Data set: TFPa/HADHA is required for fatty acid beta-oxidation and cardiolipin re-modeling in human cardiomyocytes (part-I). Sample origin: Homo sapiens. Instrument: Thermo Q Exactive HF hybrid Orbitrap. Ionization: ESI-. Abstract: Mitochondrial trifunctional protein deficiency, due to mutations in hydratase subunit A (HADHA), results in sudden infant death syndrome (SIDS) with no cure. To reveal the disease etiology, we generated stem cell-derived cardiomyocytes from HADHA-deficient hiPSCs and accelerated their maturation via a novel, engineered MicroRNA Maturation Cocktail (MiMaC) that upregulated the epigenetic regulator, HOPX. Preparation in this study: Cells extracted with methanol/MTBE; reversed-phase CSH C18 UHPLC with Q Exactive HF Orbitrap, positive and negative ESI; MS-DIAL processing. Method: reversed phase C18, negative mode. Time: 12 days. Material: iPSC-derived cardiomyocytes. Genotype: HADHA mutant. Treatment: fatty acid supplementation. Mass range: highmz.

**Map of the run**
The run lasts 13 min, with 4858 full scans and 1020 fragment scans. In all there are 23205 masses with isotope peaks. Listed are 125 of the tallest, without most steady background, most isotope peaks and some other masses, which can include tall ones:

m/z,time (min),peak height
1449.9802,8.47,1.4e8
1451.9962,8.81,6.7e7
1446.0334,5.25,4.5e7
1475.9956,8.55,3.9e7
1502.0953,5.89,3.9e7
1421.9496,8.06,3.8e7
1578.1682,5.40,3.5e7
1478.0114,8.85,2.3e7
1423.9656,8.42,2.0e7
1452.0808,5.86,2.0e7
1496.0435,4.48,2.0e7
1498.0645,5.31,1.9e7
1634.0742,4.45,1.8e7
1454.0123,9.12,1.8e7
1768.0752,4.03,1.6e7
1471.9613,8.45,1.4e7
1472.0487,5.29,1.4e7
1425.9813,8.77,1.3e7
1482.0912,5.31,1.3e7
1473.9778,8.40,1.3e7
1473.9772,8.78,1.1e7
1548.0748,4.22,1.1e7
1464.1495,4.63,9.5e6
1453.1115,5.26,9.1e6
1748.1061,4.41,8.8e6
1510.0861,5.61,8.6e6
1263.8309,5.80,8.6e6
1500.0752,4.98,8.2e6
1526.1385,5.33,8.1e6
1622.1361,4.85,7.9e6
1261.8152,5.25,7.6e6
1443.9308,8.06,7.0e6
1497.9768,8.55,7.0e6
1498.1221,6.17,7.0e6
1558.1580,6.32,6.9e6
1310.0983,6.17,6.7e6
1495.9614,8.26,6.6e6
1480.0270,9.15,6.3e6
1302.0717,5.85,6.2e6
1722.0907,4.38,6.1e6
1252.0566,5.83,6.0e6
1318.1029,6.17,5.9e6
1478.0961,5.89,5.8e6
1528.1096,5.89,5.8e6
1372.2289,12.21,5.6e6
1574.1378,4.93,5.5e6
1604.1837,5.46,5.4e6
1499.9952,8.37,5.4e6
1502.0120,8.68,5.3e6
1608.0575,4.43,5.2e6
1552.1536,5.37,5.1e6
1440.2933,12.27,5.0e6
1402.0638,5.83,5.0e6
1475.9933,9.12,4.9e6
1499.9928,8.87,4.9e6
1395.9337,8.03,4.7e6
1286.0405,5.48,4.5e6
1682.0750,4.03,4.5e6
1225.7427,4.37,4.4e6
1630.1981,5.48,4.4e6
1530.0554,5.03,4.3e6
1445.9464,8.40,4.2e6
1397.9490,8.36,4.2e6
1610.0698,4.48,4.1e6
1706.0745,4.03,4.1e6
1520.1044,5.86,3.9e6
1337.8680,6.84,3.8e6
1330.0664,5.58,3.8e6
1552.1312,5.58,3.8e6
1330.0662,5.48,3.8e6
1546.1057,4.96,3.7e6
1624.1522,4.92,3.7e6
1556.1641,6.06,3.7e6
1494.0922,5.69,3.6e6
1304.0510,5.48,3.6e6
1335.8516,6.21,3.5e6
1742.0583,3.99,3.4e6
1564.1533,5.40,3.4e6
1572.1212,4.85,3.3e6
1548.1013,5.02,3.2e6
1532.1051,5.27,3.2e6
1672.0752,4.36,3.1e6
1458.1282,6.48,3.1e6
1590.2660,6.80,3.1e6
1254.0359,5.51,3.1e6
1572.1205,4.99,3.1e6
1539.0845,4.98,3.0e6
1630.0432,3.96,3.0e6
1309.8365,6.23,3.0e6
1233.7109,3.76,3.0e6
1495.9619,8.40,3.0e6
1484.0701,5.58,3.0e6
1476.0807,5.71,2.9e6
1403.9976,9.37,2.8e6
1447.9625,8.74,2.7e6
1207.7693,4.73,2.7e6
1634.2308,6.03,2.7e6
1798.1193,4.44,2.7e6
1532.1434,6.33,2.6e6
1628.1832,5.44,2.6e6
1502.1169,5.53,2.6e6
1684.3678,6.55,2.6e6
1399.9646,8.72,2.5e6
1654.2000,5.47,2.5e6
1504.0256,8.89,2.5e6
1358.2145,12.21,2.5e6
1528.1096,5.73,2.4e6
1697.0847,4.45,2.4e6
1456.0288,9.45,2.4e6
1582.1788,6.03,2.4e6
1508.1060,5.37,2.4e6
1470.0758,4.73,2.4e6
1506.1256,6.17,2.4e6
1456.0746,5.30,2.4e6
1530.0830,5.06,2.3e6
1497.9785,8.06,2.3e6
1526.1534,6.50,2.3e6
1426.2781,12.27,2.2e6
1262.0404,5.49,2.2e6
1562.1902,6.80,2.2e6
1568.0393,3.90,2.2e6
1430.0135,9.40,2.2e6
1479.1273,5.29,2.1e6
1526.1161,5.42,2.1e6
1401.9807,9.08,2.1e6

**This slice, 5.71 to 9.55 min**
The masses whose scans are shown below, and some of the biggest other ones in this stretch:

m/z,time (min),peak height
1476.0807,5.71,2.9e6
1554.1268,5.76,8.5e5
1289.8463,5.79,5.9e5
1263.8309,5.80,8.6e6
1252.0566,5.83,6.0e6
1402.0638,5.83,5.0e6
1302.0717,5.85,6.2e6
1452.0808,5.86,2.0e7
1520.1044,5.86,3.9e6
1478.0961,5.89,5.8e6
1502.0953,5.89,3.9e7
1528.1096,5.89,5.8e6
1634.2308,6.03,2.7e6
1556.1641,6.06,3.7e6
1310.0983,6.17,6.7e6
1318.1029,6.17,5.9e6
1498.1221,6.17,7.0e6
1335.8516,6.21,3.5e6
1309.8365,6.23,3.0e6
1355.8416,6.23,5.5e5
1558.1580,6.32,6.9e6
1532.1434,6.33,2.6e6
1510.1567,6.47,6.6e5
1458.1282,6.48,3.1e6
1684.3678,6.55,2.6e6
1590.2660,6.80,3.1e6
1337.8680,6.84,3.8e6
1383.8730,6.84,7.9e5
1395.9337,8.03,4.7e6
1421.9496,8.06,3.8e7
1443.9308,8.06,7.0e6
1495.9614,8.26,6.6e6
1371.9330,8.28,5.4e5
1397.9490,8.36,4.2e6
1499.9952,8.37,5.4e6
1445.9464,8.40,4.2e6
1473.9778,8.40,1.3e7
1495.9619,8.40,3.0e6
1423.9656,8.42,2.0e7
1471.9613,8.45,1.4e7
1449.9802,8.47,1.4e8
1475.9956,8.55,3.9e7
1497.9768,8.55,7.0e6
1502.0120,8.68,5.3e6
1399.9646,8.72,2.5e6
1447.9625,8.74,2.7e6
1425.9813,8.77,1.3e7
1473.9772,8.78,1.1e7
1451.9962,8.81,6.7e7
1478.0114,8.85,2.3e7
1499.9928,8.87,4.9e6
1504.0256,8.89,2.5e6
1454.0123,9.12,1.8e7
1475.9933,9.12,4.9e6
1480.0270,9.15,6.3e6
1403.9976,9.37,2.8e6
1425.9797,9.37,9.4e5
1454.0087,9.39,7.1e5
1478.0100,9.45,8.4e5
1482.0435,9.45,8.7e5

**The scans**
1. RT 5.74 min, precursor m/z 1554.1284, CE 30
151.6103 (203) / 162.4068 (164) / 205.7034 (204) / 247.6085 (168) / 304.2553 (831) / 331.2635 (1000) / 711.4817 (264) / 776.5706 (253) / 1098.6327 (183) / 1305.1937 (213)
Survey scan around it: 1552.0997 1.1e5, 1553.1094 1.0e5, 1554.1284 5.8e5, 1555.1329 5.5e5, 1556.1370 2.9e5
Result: Tentative composition C90H159N2O14P2-. Another ion of the same compound would help confirm this.

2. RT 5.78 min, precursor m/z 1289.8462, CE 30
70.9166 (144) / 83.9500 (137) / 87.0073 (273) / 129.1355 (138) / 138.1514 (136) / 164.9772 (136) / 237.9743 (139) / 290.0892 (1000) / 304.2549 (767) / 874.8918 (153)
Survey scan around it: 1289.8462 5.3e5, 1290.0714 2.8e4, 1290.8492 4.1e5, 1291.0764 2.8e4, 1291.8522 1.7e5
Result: Tentative composition C67H121N2O21-.

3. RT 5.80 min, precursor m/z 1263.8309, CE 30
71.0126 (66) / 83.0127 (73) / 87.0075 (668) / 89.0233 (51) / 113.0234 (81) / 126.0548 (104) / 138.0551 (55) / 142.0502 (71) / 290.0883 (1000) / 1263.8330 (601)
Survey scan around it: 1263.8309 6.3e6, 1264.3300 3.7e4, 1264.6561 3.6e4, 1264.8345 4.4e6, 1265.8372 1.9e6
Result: C65H119N2O21-; most likely C65H120N2O21 as [M-H]-. No structure assigned. Likely class: Sphingolipids.
Chance of each structure for C65H120N2O21 [M-H]-: GM3 d18:1/24:0, CCCCCCCCCCCCCC=CC(O)C(COC1OC(CO)C(OC2OC(CO)C(O)C(OC3(C(=O)O)CC(O)C(NC(C)=O)C(C(O)C(O)CO)O3)C2O)C(O)C1O)NC(=O)CCCCCCCCCCCCCCCCCCCCCCC 28% | GM3 d20:1/22:0, CCCCCCCCCCCCCCCC=CC(O)C(COC1OC(CO)C(OC2OC(CO)C(O)C(OC3(C(=O)O)CC(O)C(NC(C)=O)C(C(O)C(O)CO)O3)C2O)C(O)C1O)NC(=O)CCCCCCCCCCCCCCCCCCCCC 10% | not listed 62%
Annotated peaks: m/z 113.0234 C5H5O3- | m/z 138.0551 C7H8NO2- | m/z 142.0502 C6H8NO3- | m/z 290.0883 C11H16NO8- | m/z 1263.8330 C65H119N2O21- precursor

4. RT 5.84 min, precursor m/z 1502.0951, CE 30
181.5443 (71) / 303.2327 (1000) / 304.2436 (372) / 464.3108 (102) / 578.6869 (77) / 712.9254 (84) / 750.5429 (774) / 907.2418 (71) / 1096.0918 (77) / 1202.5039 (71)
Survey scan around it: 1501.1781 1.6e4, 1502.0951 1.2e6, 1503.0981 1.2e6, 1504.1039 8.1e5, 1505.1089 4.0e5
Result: The ion is C86H155N2O14P2-. Another ion of the same compound would help confirm this.

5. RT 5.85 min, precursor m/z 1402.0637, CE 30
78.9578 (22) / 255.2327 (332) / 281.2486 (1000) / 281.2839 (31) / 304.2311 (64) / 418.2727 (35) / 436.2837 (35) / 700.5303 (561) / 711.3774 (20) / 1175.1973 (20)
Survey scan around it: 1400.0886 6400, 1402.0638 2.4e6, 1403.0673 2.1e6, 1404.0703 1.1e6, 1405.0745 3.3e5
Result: Likely the lipid PE O-34:2 (C39H76NO7P, [2M-H]-). Another ion of the same compound would help confirm this.
Annotated peaks: m/z 255.2327 C16H31O2- | m/z 281.2486 C18H33O2-

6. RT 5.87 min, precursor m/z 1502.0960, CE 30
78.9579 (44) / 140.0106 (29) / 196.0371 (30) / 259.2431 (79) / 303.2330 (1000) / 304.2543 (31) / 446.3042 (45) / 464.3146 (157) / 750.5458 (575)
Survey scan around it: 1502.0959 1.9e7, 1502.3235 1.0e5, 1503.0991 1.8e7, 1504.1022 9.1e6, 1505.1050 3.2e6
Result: The ion is C86H155N2O14P2-. Likely class: Glycerophospholipids. Another ion of the same compound would help confirm this.
Annotated peaks: m/z 259.2431 C19H31- | m/z 303.2330 C20H31O2- | m/z 464.3146 C23H47NO6P-

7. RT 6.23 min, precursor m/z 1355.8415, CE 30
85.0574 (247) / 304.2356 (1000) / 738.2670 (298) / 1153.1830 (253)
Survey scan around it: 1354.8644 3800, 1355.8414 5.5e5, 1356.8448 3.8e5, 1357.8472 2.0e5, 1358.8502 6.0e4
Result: Tentative composition C67H123N2O25-. Another ion of the same compound would help confirm this.

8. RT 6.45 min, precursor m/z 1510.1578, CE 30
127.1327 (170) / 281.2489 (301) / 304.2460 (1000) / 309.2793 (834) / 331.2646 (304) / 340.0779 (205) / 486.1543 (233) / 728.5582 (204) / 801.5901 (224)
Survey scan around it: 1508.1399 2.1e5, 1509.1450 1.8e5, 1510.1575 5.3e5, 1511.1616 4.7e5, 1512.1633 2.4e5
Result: A weak lead: PE O-38:3, C43H82NO7P, [2M-H]-. Another ion of the same compound would help confirm this.
Annotated peaks: m/z 281.2489 C18H33O2- | m/z 309.2793 C20H37O2- | m/z 331.2646 C22H35O2-

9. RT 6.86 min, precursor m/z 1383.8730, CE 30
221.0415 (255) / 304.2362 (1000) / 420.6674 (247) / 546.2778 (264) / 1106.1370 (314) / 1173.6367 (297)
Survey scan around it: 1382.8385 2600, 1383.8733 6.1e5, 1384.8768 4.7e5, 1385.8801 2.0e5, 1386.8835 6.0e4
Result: Tentative composition C69H127N2O25-. Another ion of the same compound would help confirm this.
Annotated peaks: m/z 221.0415 C6H9N2O7- | m/z 1173.6367 C54H97N2O25-

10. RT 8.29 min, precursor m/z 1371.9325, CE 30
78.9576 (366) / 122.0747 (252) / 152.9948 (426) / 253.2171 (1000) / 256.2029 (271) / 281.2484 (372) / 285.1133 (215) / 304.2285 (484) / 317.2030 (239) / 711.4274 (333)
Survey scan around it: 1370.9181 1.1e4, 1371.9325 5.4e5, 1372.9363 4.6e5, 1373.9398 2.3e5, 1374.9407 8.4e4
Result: Tentative composition C75H137O17P2-.
Annotated peaks: m/z 152.9948 C3H6O5P- | m/z 253.2171 C16H29O2- | m/z 281.2484 C18H33O2- | m/z 285.1133 C17H17O4-

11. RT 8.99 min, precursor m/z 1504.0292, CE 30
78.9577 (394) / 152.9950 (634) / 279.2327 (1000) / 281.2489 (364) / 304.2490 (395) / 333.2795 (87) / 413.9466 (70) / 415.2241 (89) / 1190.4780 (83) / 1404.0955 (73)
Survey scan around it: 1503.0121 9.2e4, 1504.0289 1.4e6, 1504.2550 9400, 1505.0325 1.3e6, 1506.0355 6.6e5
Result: Tentative composition C85H149O17P2-.
Annotated peaks: m/z 152.9950 C3H6O5P- | m/z 279.2327 C18H31O2- | m/z 281.2489 C18H33O2- | m/z 333.2795 C22H37O2- | m/z 415.2241 C21H36O6P-

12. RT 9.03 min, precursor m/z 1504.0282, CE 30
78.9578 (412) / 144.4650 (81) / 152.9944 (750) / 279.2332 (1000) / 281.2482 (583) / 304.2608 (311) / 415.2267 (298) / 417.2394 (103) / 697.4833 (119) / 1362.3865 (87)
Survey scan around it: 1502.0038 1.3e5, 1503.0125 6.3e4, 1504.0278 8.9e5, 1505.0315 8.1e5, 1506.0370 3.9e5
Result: Tentative composition C85H149O17P2-.
Annotated peaks: m/z 279.2332 C18H31O2- | m/z 281.2482 C18H33O2- | m/z 417.2394 C21H38O6P-

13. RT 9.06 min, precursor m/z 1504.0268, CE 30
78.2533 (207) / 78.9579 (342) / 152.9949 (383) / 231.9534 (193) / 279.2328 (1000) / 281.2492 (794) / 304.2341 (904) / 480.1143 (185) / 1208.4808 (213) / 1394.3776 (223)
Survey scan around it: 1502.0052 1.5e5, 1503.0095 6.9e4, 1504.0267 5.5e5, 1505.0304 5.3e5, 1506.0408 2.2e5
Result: Tentative composition C85H149O17P2-. Likely class: Glycerophospholipids.
Annotated peaks: m/z 152.9949 C3H6O5P- | m/z 279.2328 C18H31O2- | m/z 281.2492 C18H33O2-

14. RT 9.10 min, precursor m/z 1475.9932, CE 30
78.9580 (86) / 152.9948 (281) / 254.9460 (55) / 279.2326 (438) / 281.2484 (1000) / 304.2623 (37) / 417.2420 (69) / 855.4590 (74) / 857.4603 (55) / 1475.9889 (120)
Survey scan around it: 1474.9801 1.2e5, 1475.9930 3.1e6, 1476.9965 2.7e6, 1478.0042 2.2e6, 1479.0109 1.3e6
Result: Tentative composition C83H145O17P2-.
Annotated peaks: m/z 254.9460 C5H5O8P2- | m/z 279.2326 C18H31O2- | m/z 281.2484 C18H33O2- | m/z 1475.9889 C83H145O17P2- precursor

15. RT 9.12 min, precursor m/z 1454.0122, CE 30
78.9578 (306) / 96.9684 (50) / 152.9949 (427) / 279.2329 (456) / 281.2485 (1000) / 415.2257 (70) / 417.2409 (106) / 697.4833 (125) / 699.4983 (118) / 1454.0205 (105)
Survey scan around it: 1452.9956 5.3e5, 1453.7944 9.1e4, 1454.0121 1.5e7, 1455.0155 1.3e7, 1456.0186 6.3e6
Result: C81H147O17P2-; most likely C81H148O17P2 as [M-H]-. No structure assigned. Likely class: Glycerophospholipids. This scan alone may not settle the call.
Annotated peaks: m/z 152.9949 C3H6O5P- | m/z 279.2329 C18H31O2- | m/z 281.2485 C18H33O2- | m/z 417.2409 C21H38O6P- | m/z 1454.0205 C81H147O17P2- precursor

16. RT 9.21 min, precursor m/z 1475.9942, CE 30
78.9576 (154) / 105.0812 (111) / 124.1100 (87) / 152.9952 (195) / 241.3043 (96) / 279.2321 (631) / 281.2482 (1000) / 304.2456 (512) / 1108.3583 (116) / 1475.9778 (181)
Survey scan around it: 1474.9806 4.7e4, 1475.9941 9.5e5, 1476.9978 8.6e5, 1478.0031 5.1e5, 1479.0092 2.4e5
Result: Appears at about the same time as scan 15, and the two masses fit one molecule, C81H148O17P2, as [M-H]- there and [M+Na-2H]- here. That would make the ion C81H146NaO17P2-.
Annotated peaks: m/z 279.2321 C18H31O2- | m/z 281.2482 C18H33O2- | m/z 1475.9778 C81H146NaO17P2- precursor

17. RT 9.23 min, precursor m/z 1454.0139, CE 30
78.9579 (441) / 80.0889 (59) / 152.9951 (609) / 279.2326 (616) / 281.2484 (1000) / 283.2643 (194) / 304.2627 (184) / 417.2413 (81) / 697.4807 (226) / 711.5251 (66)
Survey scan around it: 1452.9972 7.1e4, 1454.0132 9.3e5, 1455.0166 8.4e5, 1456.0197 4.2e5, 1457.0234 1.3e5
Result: C81H147O17P2-; most likely C81H148O17P2 as [M-H]-. No structure assigned. Likely class: Glycerophospholipids.
Annotated peaks: m/z 152.9951 C3H6O5P- | m/z 279.2326 C18H31O2- | m/z 281.2484 C18H33O2- | m/z 283.2643 C18H35O2- | m/z 417.2413 C21H38O6P-

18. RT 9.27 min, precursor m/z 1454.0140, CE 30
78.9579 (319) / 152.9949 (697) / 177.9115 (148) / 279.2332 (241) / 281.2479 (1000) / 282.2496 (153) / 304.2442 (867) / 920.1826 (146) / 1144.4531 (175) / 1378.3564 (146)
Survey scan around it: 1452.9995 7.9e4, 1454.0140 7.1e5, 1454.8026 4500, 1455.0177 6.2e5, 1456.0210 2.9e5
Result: C81H147O17P2-; most likely C81H148O17P2 as [M-H]-. No structure assigned. Likely class: Glycerophospholipids.
Annotated peaks: m/z 152.9949 C3H6O5P- | m/z 279.2332 C18H31O2- | m/z 281.2479 C18H33O2-

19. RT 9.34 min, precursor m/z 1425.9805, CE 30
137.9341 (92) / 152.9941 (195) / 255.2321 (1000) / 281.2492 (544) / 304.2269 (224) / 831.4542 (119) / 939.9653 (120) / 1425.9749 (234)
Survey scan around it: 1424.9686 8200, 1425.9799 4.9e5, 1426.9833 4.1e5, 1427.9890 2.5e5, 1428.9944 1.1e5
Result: Tentative composition C79H143O17P2-. This scan alone may not settle the call.
Annotated peaks: m/z 255.2321 C16H31O2- | m/z 281.2492 C18H33O2- | m/z 939.9653 C68H123- | m/z 1425.9749 C79H143O17P2- precursor

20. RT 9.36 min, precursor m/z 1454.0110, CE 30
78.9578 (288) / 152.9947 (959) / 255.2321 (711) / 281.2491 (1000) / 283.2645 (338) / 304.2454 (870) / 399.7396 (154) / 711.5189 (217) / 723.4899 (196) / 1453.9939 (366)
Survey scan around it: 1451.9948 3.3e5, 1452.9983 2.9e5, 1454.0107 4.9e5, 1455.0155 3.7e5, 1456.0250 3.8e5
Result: Tentative composition C81H147O17P2-. Likely class: Glycerophospholipids. This scan alone may not settle the call.
Annotated peaks: m/z 255.2321 C16H31O2- | m/z 281.2491 C18H33O2- | m/z 283.2645 C18H35O2-

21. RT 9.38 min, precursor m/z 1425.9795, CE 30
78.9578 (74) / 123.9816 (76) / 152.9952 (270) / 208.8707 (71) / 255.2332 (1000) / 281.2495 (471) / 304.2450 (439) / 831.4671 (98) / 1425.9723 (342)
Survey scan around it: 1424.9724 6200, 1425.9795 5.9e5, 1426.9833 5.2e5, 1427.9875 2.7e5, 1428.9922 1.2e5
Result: A weak lead: CL 70:5, C79H144O17P2, [M-H]-. This scan alone may not settle the call.
Annotated peaks: m/z 152.9952 C3H6O5P- | m/z 255.2332 C16H31O2- | m/z 281.2495 C18H33O2- | m/z 1425.9723 C79H143O17P2- precursor

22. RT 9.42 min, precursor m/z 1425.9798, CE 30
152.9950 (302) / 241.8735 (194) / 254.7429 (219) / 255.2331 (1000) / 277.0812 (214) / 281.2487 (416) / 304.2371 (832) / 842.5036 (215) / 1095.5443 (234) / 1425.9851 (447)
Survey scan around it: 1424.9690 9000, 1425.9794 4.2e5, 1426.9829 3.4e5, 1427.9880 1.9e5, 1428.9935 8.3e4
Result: Tentative composition C79H143O17P2-.

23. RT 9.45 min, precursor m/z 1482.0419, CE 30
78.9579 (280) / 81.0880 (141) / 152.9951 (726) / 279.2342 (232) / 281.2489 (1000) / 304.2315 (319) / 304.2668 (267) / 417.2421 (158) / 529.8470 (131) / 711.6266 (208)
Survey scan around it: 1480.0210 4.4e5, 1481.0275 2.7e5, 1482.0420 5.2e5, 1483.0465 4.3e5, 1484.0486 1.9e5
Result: Tentative composition C83H151O17P2-.
Annotated peaks: m/z 152.9951 C3H6O5P- | m/z 279.2342 C18H31O2- | m/z 281.2489 C18H33O2-

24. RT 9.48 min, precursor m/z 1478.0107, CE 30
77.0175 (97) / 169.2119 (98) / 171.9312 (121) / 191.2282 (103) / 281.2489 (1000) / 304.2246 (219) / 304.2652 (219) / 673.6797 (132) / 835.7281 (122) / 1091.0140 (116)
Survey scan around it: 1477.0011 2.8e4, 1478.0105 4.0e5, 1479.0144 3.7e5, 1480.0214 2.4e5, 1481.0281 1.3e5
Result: A weak lead: CL 74:7, C83H148O17P2, [M-H]-.
Annotated peaks: m/z 281.2489 C18H33O2-

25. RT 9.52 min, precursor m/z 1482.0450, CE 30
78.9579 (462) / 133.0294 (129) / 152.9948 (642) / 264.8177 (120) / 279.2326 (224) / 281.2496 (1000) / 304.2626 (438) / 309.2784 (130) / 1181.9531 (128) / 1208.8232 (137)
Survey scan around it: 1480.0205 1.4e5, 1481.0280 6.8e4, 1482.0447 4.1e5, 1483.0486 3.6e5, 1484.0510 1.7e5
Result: Tentative composition C83H151O17P2-.
Annotated peaks: m/z 133.0294 C8H5O2- | m/z 152.9948 C3H6O5P- | m/z 279.2326 C18H31O2- | m/z 281.2496 C18H33O2- | m/z 309.2784 C20H37O2- | m/z 1208.8232 C64H122O16P2-•

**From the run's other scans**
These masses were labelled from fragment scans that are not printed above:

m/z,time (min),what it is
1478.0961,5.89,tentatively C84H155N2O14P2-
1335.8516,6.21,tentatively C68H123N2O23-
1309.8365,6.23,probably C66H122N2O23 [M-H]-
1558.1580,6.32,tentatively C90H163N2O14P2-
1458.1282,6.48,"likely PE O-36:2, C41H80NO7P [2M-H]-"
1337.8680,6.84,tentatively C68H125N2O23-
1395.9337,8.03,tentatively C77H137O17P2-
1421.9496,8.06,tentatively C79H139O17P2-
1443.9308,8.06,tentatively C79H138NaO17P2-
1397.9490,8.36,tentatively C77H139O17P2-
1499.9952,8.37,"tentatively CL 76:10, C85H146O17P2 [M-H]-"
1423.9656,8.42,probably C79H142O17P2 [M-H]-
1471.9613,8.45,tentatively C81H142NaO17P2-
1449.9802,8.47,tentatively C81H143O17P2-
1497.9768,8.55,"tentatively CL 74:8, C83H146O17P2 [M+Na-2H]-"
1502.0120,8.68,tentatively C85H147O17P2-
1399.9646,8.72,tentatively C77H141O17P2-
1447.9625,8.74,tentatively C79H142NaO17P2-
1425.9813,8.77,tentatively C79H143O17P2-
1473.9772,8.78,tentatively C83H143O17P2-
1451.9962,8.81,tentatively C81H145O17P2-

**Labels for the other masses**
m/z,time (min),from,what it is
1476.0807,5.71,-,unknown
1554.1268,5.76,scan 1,tentatively C90H159N2O14P2-
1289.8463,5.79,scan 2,tentatively C67H121N2O21-
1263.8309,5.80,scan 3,probably C65H120N2O21 [M-H]-
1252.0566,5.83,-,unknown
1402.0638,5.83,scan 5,"likely PE O-34:2, C39H76NO7P [2M-H]-"
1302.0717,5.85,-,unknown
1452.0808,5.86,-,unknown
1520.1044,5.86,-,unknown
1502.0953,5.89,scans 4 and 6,probably C86H155N2O14P2-
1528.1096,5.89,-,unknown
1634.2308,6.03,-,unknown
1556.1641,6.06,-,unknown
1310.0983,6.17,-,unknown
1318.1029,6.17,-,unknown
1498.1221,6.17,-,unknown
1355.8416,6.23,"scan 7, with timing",probably [M+HCOO]- of the molecule that gives 1309.8365 (C66H122N2O23)
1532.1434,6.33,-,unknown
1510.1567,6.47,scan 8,"tentatively PE O-38:3, C43H82NO7P [2M-H]-"
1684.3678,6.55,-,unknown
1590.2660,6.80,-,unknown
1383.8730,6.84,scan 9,tentatively C69H127N2O25-
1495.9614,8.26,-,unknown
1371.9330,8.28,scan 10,tentatively C75H137O17P2-
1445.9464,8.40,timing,probably [M+Na-2H]- of the molecule that gives 1423.9656 (C79H142O17P2)
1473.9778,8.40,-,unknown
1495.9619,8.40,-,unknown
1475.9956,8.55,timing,probably [M-H]- of the molecule that gives 1497.9768 (tentatively CL 74:8)
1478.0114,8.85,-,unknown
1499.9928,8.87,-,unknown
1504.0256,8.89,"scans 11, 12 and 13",tentatively C85H149O17P2-
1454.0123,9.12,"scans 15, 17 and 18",probably C81H148O17P2 [M-H]-
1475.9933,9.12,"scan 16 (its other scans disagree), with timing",probably [M+Na-2H]- of the molecule that gives 1454.0123 (C81H148O17P2)
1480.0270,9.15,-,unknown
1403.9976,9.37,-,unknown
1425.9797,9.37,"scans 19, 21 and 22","tentatively CL 70:5, C79H144O17P2 [M-H]-"
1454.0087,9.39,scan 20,tentatively C81H147O17P2-
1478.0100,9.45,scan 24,"tentatively CL 74:7, C83H148O17P2 [M-H]-"
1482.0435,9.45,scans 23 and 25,tentatively C83H151O17P2-

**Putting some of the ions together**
- At 6.23 min, 2 masses probably come from one molecule, C66H122N2O23: 1309.8365 [M-H]- and 1355.8416 [M+HCOO]-.
- At 8.42 min, 2 masses probably come from one molecule, C79H142O17P2: 1423.9656 [M-H]- and 1445.9464 [M+Na-2H]-.
- At 8.55 min, 2 masses probably come from one molecule, tentatively CL 74:8 (C83H146O17P2): 1497.9768 [M+Na-2H]- and 1475.9956 [M-H]-.
- At 9.12 min, 2 masses probably come from one molecule, C81H148O17P2: 1454.0123 [M-H]- and 1475.9933 [M+Na-2H]-.